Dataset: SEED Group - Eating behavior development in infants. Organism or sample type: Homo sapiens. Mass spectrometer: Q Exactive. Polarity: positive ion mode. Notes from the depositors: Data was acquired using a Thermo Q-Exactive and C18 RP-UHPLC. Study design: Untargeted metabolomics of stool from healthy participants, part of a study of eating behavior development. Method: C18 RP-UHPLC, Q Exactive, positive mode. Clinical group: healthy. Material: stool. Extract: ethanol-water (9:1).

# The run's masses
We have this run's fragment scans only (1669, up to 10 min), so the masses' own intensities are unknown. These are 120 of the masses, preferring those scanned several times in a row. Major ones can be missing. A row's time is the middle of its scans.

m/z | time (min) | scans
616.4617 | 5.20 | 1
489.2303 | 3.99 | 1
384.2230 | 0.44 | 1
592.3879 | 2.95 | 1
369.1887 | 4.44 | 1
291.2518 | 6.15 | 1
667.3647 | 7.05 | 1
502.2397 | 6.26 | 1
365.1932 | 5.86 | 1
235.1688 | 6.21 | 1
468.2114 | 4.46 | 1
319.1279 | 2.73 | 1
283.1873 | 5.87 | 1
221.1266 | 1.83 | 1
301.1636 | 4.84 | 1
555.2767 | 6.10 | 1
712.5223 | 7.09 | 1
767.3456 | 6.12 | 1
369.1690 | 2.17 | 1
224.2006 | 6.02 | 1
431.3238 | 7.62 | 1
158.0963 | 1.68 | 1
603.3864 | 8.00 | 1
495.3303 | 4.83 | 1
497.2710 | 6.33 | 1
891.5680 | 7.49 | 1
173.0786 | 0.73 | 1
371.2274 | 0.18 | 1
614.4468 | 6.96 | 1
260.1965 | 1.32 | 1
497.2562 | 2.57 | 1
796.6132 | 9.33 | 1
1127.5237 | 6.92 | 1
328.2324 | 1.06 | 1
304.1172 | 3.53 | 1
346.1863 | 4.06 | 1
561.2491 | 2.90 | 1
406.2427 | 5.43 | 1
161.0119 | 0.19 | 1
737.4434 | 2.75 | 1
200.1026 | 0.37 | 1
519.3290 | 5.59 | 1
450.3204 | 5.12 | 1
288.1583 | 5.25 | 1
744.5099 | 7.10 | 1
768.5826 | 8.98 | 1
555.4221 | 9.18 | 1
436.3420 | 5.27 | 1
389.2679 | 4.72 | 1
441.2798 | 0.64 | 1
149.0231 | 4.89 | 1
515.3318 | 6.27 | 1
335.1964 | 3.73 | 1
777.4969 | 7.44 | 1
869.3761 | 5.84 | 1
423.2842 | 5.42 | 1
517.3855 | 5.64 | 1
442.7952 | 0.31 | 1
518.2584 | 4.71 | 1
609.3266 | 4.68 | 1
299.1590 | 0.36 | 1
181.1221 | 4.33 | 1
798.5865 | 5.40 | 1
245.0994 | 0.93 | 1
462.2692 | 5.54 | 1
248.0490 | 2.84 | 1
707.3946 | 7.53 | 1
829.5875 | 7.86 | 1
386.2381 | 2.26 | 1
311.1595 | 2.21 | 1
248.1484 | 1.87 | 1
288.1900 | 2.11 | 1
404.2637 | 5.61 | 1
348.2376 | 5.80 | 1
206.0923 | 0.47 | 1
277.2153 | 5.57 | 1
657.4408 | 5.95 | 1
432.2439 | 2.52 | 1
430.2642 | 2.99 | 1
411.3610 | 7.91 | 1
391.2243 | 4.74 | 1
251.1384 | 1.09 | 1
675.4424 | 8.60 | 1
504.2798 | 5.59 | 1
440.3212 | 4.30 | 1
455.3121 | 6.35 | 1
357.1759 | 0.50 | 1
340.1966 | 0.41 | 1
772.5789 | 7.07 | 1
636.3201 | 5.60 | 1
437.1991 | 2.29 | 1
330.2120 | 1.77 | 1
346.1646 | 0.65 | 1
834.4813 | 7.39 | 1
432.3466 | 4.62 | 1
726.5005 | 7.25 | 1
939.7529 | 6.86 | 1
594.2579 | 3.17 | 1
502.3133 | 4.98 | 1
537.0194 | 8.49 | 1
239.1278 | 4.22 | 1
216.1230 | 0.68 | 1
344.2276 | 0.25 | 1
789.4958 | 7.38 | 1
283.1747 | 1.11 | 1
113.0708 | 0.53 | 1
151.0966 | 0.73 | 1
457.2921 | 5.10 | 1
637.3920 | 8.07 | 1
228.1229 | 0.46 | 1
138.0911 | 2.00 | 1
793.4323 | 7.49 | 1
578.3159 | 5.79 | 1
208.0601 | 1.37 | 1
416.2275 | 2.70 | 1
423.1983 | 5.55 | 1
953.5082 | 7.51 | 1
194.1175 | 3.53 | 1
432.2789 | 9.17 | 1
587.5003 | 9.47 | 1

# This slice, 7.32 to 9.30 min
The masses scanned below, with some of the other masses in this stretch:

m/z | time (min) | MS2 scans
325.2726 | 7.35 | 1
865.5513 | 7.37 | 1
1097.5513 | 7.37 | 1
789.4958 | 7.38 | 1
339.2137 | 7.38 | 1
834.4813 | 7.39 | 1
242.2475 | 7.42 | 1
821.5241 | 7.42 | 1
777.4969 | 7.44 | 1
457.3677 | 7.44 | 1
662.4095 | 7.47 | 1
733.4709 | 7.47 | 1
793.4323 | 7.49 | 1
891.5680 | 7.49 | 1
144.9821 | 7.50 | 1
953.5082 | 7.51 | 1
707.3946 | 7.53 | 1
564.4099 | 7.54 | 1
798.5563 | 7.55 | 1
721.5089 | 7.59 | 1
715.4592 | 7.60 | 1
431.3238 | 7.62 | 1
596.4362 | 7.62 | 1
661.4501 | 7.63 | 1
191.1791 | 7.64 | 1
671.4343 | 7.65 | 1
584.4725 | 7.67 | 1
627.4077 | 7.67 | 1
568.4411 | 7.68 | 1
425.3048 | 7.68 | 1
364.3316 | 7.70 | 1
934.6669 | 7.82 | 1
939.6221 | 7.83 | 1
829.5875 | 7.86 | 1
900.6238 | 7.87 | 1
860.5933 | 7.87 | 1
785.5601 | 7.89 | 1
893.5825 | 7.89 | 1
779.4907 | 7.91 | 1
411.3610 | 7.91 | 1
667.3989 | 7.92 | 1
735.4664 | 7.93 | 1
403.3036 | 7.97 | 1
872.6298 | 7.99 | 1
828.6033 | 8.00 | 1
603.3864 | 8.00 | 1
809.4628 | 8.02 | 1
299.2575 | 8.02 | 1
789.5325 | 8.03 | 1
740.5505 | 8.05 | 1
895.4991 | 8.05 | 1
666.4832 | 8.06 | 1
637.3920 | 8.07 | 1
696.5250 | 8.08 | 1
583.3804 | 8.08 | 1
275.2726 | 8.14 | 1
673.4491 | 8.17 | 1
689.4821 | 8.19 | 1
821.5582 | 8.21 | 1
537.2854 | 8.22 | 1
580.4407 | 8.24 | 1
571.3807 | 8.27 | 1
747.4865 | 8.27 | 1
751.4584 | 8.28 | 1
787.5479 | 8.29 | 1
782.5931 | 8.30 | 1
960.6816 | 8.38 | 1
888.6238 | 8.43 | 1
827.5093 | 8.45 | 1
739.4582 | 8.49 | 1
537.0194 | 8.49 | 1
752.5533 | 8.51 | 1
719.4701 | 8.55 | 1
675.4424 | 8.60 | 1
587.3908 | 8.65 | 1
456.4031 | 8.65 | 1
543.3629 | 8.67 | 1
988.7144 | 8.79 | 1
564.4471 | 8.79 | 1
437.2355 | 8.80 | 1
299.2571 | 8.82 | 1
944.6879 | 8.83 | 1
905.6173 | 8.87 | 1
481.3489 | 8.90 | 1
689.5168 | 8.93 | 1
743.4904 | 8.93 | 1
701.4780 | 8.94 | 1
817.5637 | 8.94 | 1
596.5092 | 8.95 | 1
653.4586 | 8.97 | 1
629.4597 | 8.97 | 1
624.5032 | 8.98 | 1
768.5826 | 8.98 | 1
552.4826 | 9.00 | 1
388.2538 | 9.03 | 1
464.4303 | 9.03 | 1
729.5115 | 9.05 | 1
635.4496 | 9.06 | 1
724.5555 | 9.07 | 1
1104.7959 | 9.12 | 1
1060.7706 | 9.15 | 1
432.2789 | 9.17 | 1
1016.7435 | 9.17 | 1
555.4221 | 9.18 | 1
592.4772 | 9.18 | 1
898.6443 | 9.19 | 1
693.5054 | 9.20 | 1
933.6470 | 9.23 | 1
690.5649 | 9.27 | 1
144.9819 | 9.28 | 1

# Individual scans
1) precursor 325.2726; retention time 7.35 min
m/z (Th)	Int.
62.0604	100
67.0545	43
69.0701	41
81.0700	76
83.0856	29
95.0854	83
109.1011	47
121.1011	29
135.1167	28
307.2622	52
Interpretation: The ion is C20H37O3+.
Peaks:
  307.2622 C20H35O2+ (H2O lost)
  135.1167 C10H15+ (C10H22O3 lost)
  121.1011 C9H13+
  109.1011 C8H13+
  95.0854 C7H11+
  83.0856 C6H11+
  81.0700 C6H9+
  69.0701 C5H9+
  67.0545 C5H7+

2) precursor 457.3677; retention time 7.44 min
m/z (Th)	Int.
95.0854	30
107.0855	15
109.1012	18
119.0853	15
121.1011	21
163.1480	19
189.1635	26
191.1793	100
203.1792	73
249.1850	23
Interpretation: Ion C30H49O3+, likely [M+H]+ of C30H48O3; structure open.
Peaks:
  249.1850 C16H25O2+
  203.1792 C15H23+
  191.1793 C14H23+
  189.1635 C14H21+
  163.1480 C12H19+
  121.1011 C9H13+
  119.0853 C9H11+
  109.1012 C8H13+
  107.0855 C8H11+
  95.0854 C7H11+

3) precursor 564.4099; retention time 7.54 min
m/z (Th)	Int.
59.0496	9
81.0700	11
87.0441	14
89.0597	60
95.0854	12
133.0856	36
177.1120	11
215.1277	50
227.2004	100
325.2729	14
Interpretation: Ion C29H58NO9+, likely [M+NH4]+ of C29H54O9; structure open.
Peaks:
  325.2729 C20H37O3+
  227.2004 C14H27O2+
  215.1277 C11H19O4+
  177.1120 C8H17O4+
  95.0854 C7H11+
  89.0597 C4H9O2+
  87.0441 C4H7O2+
  81.0700 C6H9+
  59.0496 C3H7O+

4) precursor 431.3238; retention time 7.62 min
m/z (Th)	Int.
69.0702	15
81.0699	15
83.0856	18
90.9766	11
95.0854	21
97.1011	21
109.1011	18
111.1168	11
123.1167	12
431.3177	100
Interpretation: By mass alone: 123.1167 C9H15+, 111.1168 C8H15+, 109.1011 C8H13+, 97.1011 C7H13+, 95.0854 C7H11+, 83.0856 C6H11+, 81.0699 C6H9+, 69.0702 C5H9+.

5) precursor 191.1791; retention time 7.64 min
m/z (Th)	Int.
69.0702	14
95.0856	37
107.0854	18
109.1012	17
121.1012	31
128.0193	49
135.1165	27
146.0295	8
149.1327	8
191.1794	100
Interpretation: The ion is C14H23+.
Peaks:
  191.1794 C14H23+ (precursor)
  149.1327 C11H17+ (C3H6 lost)
  135.1165 C10H15+ (C4H8 lost)
  121.1012 C9H13+ (C5H10 lost)
  109.1012 C8H13+ (C6H10 lost)
  107.0854 C8H11+ (C6H12 lost)
  95.0856 C7H11+ (C7H12 lost)
  69.0702 C5H9+ (C9H14 lost)

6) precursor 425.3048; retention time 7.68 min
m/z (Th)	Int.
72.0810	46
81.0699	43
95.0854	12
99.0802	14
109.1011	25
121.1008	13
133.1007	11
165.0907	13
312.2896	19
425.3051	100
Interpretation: The ion is C28H41O3+. This scan alone may not settle the call.
Peaks:
  425.3051 C28H41O3+ (precursor)
  165.0907 C10H13O2+
  121.1008 C9H13+
  109.1011 C8H13+
  99.0802 C6H11O+
  95.0854 C7H11+
  81.0699 C6H9+
Chance of each structure for C28H40O3 [M+H]+:
  CC1=C(C)C(=O)OC(C(C)C2CCC3C4CCC5CC=CC(=O)C5(C)C4CCC23C)C1: 0.07
  CC1CC(C(C)C2CCC3C4CCC5=CC(=O)C=CC5(C)C4CCC23C)OC(=O)C1C: 0.07
  CC(C=CC(C)C1CCC2C3CCC4=CC(=O)C=CC4(C)C3CCC12C)C(C)C(=O)O: 0.04
  other: 0.82

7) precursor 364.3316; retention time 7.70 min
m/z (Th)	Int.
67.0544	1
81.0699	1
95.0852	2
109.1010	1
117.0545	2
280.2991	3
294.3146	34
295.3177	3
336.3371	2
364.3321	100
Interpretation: The ion is C22H42N3O+.
Peaks:
  364.3321 C22H42N3O+ (precursor)
  336.3371 C21H42N3+ (CO lost)
  294.3146 C20H40N+ (C2H2N2O lost)
  280.2991 C19H38N+ (C3H4N2O lost)
  95.0852 C7H11+

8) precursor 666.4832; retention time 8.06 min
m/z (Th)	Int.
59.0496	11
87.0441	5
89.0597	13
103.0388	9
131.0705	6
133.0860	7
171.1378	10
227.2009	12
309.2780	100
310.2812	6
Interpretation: Ranked ion formulas (unconfirmed): C38H69NO6P+, score 0.53. If C38H69NO6P+: fragments: 309.2780 C20H37O2+, 227.2009 C14H27O2+, 171.1378 C10H19O2+, 131.0705 C6H11O3+, 103.0388 C4H7O3+, 87.0441 C4H7O2+, 59.0496 C3H7O+.

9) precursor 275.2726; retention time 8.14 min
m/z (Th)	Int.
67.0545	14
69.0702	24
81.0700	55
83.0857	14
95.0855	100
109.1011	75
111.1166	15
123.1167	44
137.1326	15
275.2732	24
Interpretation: The ion is C20H35+.
Peaks:
  275.2732 C20H35+ (precursor)
  137.1326 C10H17+ (C10H18 lost)
  123.1167 C9H15+ (C11H20 lost)
  111.1166 C8H15+ (C12H20 lost)
  109.1011 C8H13+ (C12H22 lost)
  95.0855 C7H11+ (C13H24 lost)
  83.0857 C6H11+ (C14H24 lost)
  81.0700 C6H9+ (C14H26 lost)
  69.0702 C5H9+
  67.0545 C5H7+

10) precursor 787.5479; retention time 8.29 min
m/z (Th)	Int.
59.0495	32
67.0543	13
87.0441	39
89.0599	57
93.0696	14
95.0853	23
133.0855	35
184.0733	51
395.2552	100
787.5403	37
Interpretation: By mass alone: 95.0853 C7H11+, 93.0696 C7H9+, 89.0599 C4H9O2+, 87.0441 C4H7O2+, 67.0543 C5H7+, 59.0495 C3H7O+.

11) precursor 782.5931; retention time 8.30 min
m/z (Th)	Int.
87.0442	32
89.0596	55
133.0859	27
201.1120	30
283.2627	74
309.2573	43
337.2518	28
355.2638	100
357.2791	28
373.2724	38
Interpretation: By mass alone: 89.0596 C4H9O2+, 87.0442 C4H7O2+.

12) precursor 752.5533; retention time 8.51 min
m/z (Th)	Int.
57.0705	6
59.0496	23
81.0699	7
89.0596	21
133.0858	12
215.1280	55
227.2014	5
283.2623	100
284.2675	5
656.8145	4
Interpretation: By mass alone: 89.0596 C4H9O2+, 81.0699 C6H9+, 59.0496 C3H7O+, 57.0705 C4H9+.

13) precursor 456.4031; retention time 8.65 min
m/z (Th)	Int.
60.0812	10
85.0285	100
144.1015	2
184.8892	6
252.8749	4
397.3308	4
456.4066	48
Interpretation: Level 3: CAR 20:0 | C27H53NO4 | [M+H]+.
Peaks:
  456.4066 C27H54NO4+ (precursor)
  397.3308 C24H45O4+ (C3H9N lost)
  85.0285 C4H5O2+
  60.0812 C3H10N+

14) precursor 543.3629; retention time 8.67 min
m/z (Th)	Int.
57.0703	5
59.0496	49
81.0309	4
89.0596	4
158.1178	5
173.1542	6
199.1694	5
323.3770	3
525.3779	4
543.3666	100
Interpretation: By mass alone: 173.1542 C10H21O2+, 158.1178 C8H16NO2+, 89.0596 C4H9O2+, 59.0496 C3H7O+, 57.0703 C4H9+. Ranked ion formulas (unconfirmed): C28H51N2O8+, score 0.30.

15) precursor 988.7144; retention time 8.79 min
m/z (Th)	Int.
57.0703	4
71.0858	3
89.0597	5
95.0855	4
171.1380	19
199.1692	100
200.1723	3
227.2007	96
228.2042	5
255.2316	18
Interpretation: Ion C50H102NO17+, likely [M+NH4]+ of C50H98O17; structure open.
Peaks:
  255.2316 C16H31O2+
  227.2007 C14H27O2+
  199.1692 C12H23O2+
  171.1380 C10H19O2+
  89.0597 C4H9O2+
  57.0703 C4H9+
Chance of each structure for C50H98O17 [M+NH4]+:
  CCCCCCCCCCCC(=O)OCCOCCOCCOCCOCCOCCOCCOCCOCCOCCOCCOCCOCCOCCOC(=O)CCCCCCCCC (in silico): 0.16
  other: 0.84

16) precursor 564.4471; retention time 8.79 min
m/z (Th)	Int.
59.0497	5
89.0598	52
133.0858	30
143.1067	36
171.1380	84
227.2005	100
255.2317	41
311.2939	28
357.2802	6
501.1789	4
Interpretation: [M+NH4]+ of C30H58O8; a weak lead is CCCCCCCCCCCC(=O)OCCOCCOCCOCCOCCOC(=O)CCCCCCC or something close to it.
Peaks:
  311.2939 C20H39O2+
  255.2317 C16H31O2+
  227.2005 C14H27O2+
  171.1380 C10H19O2+
  143.1067 C8H15O2+
  59.0497 C3H7O+
Chance of each structure for C30H58O8 [M+NH4]+:
  CCCCCCCCCCCC(=O)OCCOCCOCCOCCOCCOC(=O)CCCCCCC: 0.40
  CCCCCCCCCCCC(=O)OCCOCCOCCOCCOCCOC(=O)C(CC)CCCC: 0.13
  CCCCCCCCCCCCCC(=O)OCCOCCOCCOCCOCCOC(=O)CCCCC (in silico): 0.04
  other: 0.43

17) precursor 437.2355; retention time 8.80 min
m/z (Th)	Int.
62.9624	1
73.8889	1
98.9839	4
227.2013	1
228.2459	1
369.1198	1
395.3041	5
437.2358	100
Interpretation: The ion is C18H38NaO10+. This ion alone may not settle the call.

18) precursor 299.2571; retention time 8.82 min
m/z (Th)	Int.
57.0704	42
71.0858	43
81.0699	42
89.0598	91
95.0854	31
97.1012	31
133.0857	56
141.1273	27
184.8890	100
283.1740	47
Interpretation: Ion C18H35O3+, likely [M+H]+ of C18H34O3; structure open.
Peaks:
  141.1273 C9H17O+ (C9H18O2 lost)
  97.1012 C7H13+
  95.0854 C7H11+
  81.0699 C6H9+
  71.0858 C5H11+
  57.0704 C4H9+
Chance of each structure for C18H34O3 [M+H]+:
  FA 18:1+1O, CCCCCCCCC1OC1CCCCCCCC(=O)O: 0.06
  10-Oxooctadecanoic acid, CCCCCCCCC(=O)CCCCCCCCC(=O)O: 0.04
  other: 0.90

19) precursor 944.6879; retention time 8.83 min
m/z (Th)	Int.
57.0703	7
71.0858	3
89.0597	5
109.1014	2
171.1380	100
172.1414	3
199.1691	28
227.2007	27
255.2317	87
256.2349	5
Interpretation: Ion C48H98NO16+, likely [M+NH4]+ of C48H94O16; structure open.
Peaks:
  255.2317 C16H31O2+
  227.2007 C14H27O2+
  199.1691 C12H23O2+
  171.1380 C10H19O2+
  89.0597 C4H9O2+
  57.0703 C4H9+
Chance of each structure for C48H94O16 [M+NH4]+:
  CCCCCCCCCCCCCC(=O)OCCOCCOCCOCCOCCOCCOCCOCCOCCOCCOCCOCCOCCOC(=O)CCCCCCC (in silico): 0.11
  CCCCCCCCCCCC(=O)OCCOCCOCCOCCOCCOCCOCCOCCOCCOCCOCCOCCOCCOC(=O)CCCCCCCCC (in silico): 0.10
  other: 0.79

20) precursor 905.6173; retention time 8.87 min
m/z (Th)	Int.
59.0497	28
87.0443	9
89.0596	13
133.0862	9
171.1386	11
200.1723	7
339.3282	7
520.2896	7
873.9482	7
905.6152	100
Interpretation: Ion C46H90NaO15+, likely [M+Na]+ of C46H90O15; structure open. This ion alone may not settle the call.
Peaks:
  905.6152 C46H90NaO15+ (precursor)
  171.1386 C10H19O2+
  89.0596 C4H9O2+
  87.0443 C4H7O2+
  59.0497 C3H7O+

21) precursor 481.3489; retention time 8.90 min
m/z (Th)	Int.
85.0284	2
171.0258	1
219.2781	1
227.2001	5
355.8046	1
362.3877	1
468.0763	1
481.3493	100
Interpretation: [M+Na]+ of C26H50O6; a weak lead is 2-[2-(2-octanoyloxyethoxy)ethoxy]ethyl dodecanoate, CCCCCCCCCCCC(=O)OCCOCCOCCOC(=O)CCCCCCC or something close to it. This ion alone may not settle the call.
Peaks:
  481.3493 C26H50NaO6+ (precursor)
  227.2001 C14H27O2+
  171.0258 C5H8NaO5+
  85.0284 C4H5O2+

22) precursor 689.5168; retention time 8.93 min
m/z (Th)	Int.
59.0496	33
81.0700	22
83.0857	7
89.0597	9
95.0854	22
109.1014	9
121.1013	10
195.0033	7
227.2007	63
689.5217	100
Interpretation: By mass alone: 121.1013 C9H13+, 109.1014 C8H13+, 95.0854 C7H11+, 89.0597 C4H9O2+, 83.0857 C6H11+, 81.0700 C6H9+, 59.0496 C3H7O+.

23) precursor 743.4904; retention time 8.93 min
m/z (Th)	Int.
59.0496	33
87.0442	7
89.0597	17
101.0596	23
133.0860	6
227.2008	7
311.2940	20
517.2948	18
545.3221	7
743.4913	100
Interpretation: By mass alone: 89.0597 C4H9O2+, 87.0442 C4H7O2+, 59.0496 C3H7O+.

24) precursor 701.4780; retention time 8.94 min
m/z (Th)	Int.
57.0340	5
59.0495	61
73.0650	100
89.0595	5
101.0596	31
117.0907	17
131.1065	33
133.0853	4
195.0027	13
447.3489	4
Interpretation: Ion C36H70NaO11+, likely [M+Na]+ of C36H70O11; structure open. This ion alone may not settle the call.
Peaks:
  131.1065 C7H15O2+
  117.0907 C6H13O2+
  101.0596 C5H9O2+
  89.0595 C4H9O2+
  73.0650 C4H9O+
  59.0495 C3H7O+
  57.0340 C3H5O+

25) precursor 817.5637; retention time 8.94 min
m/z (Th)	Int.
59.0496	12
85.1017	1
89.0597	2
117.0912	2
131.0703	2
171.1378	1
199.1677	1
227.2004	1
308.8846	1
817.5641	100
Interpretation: [M+Na]+ of C42H82O13; a weak lead is CCCCCCCCCCCC(=O)OCCOCCOCCOCCOCCOCCOCCOCCOCCOCCOC(=O)CCCCCCCCC or something close to it. This scan alone may not settle the call.
Peaks:
  817.5641 C42H82NaO13+ (precursor)
  227.2004 C14H27O2+
  171.1378 C10H19O2+
  131.0703 C6H11O3+
  117.0912 C6H13O2+
  89.0597 C4H9O2+
  85.1017 C6H13+
  59.0496 C3H7O+

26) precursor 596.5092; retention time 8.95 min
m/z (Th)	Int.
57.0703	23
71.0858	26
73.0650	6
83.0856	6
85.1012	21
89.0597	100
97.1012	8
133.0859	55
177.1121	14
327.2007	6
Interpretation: [M+NH4]+ of C32H66O8; a weak lead is CCCCCCCCCCCCCCCCCCOCCOCCOCCOCCOCCOCCOCCO or something close to it.
Peaks:
  327.2007 C14H31O8+
  97.1012 C7H13+
  85.1012 C6H13+
  83.0856 C6H11+
  73.0650 C4H9O+
  71.0858 C5H11+
  57.0703 C4H9+

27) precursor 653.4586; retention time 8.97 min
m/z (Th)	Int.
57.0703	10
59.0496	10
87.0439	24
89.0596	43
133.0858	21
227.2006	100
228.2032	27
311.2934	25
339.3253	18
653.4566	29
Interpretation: By mass alone: 89.0596 C4H9O2+, 87.0439 C4H7O2+, 59.0496 C3H7O+, 57.0703 C4H9+. Ranked ion formulas (unconfirmed): C37H65O9+, score 0.18.

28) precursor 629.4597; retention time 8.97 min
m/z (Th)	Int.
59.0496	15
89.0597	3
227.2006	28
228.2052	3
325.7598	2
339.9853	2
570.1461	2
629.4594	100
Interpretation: [M+Na]+ of C33H66O9; a weak lead is CCCCCCCCCCCC(=O)OCCOCCOCCOCCOCCOCCOCCOCCCCCCC or something close to it.
Peaks:
  629.4594 C33H66NaO9+ (precursor)
  227.2006 C14H27O2+
  59.0496 C3H7O+

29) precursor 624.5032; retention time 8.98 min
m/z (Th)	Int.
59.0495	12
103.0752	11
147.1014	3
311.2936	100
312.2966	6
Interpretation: Comes out with scan 28, and together they fit one molecule, C33H66O9, as [M+Na]+ there and [M+NH4]+ here. From this scan alone: [M+NH4]+ of C33H66O9; a weak lead is CCCCCCCCCCCCCCCCCC(=O)OCCOCCOCCOCCOCCOCCOCCOC or something close to it.
Peaks:
  311.2936 C20H39O2+
  103.0752 C5H11O2+
  59.0495 C3H7O+

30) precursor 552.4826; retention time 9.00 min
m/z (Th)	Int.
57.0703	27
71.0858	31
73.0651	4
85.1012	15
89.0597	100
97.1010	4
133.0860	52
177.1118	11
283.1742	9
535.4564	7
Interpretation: [M+NH4]+ of C30H62O7; a weak lead is CCCCCCCCCCCCCCCCCCOCCOCCOCCOCCOCCOCCO or something close to it.
Peaks:
  535.4564 C30H63O7+ (NH3 lost)
  283.1742 C12H27O7+
  97.1010 C7H13+
  85.1012 C6H13+
  71.0858 C5H11+
  57.0703 C4H9+

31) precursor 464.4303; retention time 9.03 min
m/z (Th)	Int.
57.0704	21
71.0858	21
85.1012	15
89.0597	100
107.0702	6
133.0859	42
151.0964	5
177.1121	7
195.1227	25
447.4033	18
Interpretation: [M+NH4]+ of C26H54O5; a weak lead is 2-[2-[2-(2-octadecoxyethoxy)ethoxy]ethoxy]ethanol, CCCCCCCCCCCCCCCCCCOCCOCCOCCOCCO or something close to it. Likely class: Organooxygen compounds.
Peaks:
  447.4033 C26H55O5+ (NH3 lost)
  195.1227 C8H19O5+
  151.0964 C6H15O4+
  107.0702 C4H11O3+
  85.1012 C6H13+
  71.0858 C5H11+
  57.0704 C4H9+

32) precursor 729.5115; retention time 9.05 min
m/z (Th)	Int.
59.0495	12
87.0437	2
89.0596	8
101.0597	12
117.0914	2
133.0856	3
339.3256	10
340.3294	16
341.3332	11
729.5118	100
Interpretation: Ion C38H74NaO11+, likely [M+Na]+ of C38H74O11; structure open. This ion alone may not settle the call.
Peaks:
  729.5118 C38H74NaO11+ (precursor)
  339.3256 C22H43O2+
  117.0914 C6H13O2+
  101.0597 C5H9O2+
  87.0437 C4H7O2+
  59.0495 C3H7O+

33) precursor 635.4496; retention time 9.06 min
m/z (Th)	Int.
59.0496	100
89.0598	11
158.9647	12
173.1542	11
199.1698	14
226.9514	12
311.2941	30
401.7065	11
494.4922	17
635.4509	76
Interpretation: By mass alone: 173.1542 C10H21O2+, 89.0598 C4H9O2+, 59.0496 C3H7O+.

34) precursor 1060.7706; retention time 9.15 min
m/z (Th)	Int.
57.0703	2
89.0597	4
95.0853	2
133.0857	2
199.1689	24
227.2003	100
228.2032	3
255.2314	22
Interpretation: Ion C54H110NO18+, likely [M+NH4]+ of C54H106O18; structure open.
Peaks:
  255.2314 C16H31O2+
  227.2003 C14H27O2+
  199.1689 C12H23O2+
  89.0597 C4H9O2+
Chance of each structure for C54H106O18 [M+NH4]+:
  CCCCCCCCCCCC(=O)OCCOCCOCCOCCOCCOCCOCCOCCOCCOCCOCCOCCOCCOCCOCCOC(=O)CCCCCCCCCCC (in silico): 0.12
  CCCCCCCCCCCCCC(=O)OCCOCCOCCOCCOCCOCCOCCOCCOCCOCCOCCOCCOCCOCCOCCOC(=O)CCCCCCCCC (in silico): 0.05
  other: 0.83

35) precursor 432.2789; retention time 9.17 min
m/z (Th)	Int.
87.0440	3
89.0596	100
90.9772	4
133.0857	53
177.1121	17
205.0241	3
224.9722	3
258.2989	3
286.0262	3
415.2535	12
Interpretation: Likely Nonaethylene glycol, OCCOCCOCCOCCOCCOCCOCCOCCOCCO (C18H38O10, [M+NH4]+).
Peaks:
  415.2535 C18H39O10+ (NH3 lost)
  177.1121 C8H17O4+
  89.0596 C4H9O2+
Chance of each structure for C18H38O10 [M+NH4]+:
  Nonaethylene glycol, OCCOCCOCCOCCOCCOCCOCCOCCOCCO: 0.87
  other: 0.13

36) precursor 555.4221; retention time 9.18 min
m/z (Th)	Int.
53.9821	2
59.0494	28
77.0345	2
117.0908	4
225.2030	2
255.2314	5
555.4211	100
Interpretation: Ion C30H60NaO7+, likely [M+Na]+ of C30H60O7; structure open. This ion alone may not settle the call.
Peaks:
  555.4211 C30H60NaO7+ (precursor)
  255.2314 C16H31O2+
  117.0908 C6H13O2+
  59.0494 C3H7O+

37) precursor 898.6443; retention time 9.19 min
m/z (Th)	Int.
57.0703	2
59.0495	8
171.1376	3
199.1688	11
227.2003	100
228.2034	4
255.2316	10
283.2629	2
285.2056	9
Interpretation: Ion formula probably C46H92NO15+.
Peaks:
  285.2056 C16H29O4+
  255.2316 C16H31O2+
  227.2003 C14H27O2+
  199.1688 C12H23O2+
  59.0495 C3H7O+

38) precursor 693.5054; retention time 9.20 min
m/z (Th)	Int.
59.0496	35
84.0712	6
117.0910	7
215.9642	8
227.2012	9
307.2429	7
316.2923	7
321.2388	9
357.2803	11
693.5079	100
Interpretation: By mass alone: 117.0910 C6H13O2+, 59.0496 C3H7O+.

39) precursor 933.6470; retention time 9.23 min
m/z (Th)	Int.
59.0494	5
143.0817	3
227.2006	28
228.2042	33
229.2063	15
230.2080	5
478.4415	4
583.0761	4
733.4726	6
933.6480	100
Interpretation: Ion formula probably C48H94NaO15+.

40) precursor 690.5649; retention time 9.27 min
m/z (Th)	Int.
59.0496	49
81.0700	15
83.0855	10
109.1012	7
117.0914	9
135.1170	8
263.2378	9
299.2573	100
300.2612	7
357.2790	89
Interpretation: [M+NH4]+ of C42H72O6; probably CCCCCCCCC=CCCCCCCCC(=O)OC1CCC2(C)C(C1)CC(O)C1C2CC(O)C2(C)C(C(C)CCC(=O)O)CCC12 or a near isomer. This scan alone may not settle the call.
Peaks:
  357.2790 C24H37O2+
  299.2573 C18H35O3+
  263.2378 C18H31O+
  135.1170 C10H15+
  117.0914 C6H13O2+
  109.1012 C8H13+
  83.0855 C6H11+
  81.0700 C6H9+
  59.0496 C3H7O+
Chance of each structure for C42H72O6 [M+NH4]+:
  CCCCCCCCC=CCCCCCCCC(=O)OC1CCC2(C)C(C1)CC(O)C1C2CC(O)C2(C)C(C(C)CCC(=O)O)CCC12: 0.20
  other: 0.80

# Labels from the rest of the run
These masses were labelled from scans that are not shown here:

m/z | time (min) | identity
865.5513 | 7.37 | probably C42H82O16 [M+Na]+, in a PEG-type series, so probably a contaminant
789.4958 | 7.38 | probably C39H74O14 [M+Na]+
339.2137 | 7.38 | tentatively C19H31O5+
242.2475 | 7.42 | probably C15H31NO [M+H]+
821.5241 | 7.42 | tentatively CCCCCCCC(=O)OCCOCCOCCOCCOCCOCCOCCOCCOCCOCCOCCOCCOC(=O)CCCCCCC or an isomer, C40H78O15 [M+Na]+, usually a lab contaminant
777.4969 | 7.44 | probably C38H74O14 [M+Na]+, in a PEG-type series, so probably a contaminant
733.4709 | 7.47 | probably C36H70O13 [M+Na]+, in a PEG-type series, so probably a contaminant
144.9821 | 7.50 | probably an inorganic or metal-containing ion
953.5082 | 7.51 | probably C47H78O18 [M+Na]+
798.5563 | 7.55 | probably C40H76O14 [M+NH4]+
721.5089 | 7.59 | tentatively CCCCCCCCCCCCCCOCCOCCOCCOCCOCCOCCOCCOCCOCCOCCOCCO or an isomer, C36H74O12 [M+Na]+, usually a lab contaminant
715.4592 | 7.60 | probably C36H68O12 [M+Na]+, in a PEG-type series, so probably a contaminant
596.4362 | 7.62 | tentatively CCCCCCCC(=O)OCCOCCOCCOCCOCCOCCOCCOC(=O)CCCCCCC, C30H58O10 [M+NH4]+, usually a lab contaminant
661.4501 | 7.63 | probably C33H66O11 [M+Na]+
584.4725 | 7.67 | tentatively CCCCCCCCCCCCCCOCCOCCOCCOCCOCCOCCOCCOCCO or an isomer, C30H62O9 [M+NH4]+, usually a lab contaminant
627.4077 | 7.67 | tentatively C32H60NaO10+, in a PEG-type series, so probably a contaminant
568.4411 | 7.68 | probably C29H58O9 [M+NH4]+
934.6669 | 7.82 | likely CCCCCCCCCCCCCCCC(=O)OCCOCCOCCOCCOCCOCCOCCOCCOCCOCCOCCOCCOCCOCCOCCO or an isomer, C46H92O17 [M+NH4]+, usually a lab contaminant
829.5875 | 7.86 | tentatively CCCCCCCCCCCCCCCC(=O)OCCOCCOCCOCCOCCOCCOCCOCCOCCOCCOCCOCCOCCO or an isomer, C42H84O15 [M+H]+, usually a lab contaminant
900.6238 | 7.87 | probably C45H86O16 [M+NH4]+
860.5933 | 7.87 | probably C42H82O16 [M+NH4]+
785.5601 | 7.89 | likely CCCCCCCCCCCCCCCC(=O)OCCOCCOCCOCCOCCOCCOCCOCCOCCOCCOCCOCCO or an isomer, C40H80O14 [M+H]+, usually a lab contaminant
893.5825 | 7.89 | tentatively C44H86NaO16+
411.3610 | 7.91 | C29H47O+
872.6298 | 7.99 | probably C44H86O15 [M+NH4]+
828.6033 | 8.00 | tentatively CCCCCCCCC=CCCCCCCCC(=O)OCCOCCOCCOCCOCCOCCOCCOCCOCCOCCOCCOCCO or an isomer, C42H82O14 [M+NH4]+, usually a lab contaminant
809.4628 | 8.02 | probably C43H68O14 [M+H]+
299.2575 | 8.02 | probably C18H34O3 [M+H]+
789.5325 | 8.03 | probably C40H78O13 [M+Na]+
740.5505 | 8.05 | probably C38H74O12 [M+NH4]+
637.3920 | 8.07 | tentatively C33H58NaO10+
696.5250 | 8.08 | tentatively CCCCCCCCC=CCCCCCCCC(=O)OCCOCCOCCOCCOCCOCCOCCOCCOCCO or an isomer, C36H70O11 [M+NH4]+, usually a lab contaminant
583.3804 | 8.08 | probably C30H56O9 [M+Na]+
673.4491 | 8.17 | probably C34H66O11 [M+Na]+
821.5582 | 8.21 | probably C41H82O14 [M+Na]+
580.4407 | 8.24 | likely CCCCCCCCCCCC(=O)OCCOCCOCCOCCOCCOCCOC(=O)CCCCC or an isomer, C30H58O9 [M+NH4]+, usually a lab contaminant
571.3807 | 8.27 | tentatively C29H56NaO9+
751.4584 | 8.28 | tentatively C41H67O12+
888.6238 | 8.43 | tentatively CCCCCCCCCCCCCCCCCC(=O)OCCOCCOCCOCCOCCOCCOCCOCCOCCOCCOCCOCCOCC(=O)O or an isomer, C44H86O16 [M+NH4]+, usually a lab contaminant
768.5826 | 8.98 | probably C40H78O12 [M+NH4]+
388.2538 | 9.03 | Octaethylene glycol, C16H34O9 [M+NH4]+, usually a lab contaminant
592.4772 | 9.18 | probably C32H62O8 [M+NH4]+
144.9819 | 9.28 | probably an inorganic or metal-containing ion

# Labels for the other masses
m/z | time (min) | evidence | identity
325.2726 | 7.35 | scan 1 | C20H37O3+
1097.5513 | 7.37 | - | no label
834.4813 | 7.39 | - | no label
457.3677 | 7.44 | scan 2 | probably C30H48O3 [M+H]+
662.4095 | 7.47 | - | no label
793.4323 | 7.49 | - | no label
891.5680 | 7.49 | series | probably a PEG-type polymer or detergent, one of a series 44.026 Da apart in neutral mass
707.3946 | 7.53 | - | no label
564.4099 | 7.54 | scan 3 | probably C29H54O9 [M+NH4]+
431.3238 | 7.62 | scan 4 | no label
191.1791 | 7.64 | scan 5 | C14H23+
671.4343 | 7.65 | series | probably a PEG-type polymer or detergent, one of a series 44.026 Da apart in neutral mass
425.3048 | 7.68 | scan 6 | probably C28H41O3+
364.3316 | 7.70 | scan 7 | C22H42N3O+
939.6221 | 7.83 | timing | probably [M+Na]+ of the molecule that gives 934.6669 (C46H92O17), usually a lab contaminant
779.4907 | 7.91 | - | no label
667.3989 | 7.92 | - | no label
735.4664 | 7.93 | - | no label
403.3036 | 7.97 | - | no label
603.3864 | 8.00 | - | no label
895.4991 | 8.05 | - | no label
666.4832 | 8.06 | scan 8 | no label
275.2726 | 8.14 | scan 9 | C20H35+
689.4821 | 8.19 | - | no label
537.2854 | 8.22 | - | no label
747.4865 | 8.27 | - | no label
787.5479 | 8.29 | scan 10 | no label
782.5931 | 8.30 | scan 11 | no label
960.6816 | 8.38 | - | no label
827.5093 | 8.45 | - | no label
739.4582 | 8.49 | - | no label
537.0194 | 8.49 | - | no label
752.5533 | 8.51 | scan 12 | no label
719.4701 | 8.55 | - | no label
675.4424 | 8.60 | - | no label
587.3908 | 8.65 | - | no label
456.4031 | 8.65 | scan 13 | CAR 20:0, C27H53NO4 [M+H]+
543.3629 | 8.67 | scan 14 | no label
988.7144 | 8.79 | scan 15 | probably C50H98O17 [M+NH4]+
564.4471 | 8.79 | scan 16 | tentatively CCCCCCCCCCCC(=O)OCCOCCOCCOCCOCCOC(=O)CCCCCCC or an isomer, C30H58O8 [M+NH4]+, usually a lab contaminant
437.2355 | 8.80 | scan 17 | probably C18H38NaO10+
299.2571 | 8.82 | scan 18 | probably C18H34O3 [M+H]+
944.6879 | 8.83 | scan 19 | probably C48H94O16 [M+NH4]+
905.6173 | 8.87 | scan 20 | probably C46H90O15 [M+Na]+
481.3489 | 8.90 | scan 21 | tentatively 2-[2-(2-octanoyloxyethoxy)ethoxy]ethyl dodecanoate or an isomer, C26H50O6 [M+Na]+, usually a lab contaminant
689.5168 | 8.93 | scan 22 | no label
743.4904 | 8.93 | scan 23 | no label
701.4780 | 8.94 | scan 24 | probably C36H70O11 [M+Na]+
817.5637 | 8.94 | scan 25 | tentatively CCCCCCCCCCCC(=O)OCCOCCOCCOCCOCCOCCOCCOCCOCCOCCOC(=O)CCCCCCCCC or an isomer, C42H82O13 [M+Na]+, usually a lab contaminant
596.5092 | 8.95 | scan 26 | tentatively CCCCCCCCCCCCCCCCCCOCCOCCOCCOCCOCCOCCOCCO or an isomer, C32H66O8 [M+NH4]+, usually a lab contaminant
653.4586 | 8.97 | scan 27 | no label
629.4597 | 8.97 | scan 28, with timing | tentatively CCCCCCCCCCCC(=O)OCCOCCOCCOCCOCCOCCOCCOCCCCCCC or an isomer, C33H66O9 [M+Na]+, usually a lab contaminant, though it may just be [M+Na]+ of the molecule that gives 624.5032 (C33H66O9), usually a lab contaminant
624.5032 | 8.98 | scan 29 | tentatively CCCCCCCCCCCCCCCCCC(=O)OCCOCCOCCOCCOCCOCCOCCOC or an isomer, C33H66O9 [M+NH4]+, usually a lab contaminant
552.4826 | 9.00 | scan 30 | tentatively CCCCCCCCCCCCCCCCCCOCCOCCOCCOCCOCCOCCO or an isomer, C30H62O7 [M+NH4]+, usually a lab contaminant
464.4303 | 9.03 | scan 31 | tentatively 2-[2-[2-(2-octadecoxyethoxy)ethoxy]ethoxy]ethanol or an isomer, C26H54O5 [M+NH4]+, usually a lab contaminant
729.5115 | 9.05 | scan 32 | probably C38H74O11 [M+Na]+
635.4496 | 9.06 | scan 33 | no label
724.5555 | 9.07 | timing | probably [M+NH4]+ of the molecule that gives 729.5115 (C38H74O11)
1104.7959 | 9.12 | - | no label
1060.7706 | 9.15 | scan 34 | probably C54H106O18 [M+NH4]+
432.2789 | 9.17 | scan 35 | likely Nonaethylene glycol, C18H38O10 [M+NH4]+, usually a lab contaminant
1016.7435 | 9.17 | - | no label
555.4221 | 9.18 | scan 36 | probably C30H60O7 [M+Na]+
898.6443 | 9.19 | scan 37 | tentatively C46H92NO15+
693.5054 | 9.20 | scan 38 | no label
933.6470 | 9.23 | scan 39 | tentatively C48H94NaO15+
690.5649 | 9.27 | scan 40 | likely CCCCCCCCC=CCCCCCCCC(=O)OC1CCC2(C)C(C1)CC(O)C1C2CC(O)C2(C)C(C(C)CCC(=O)O)CCC12 or an isomer, C42H72O6 [M+NH4]+

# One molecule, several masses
- At 7.82 min, 2 masses probably come from one molecule, likely CCCCCCCCCCCCCCCC(=O)OCCOCCOCCOCCOCCOCCOCCOCCOCCOCCOCCOCCOCCOCCOCCO or an isomer (C46H92O17), usually a lab contaminant: 934.6669 [M+NH4]+ and 939.6221 [M+Na]+.
- At 9.05 min, 2 masses probably come from one molecule, C38H74O11: 729.5115 [M+Na]+ and 724.5555 [M+NH4]+.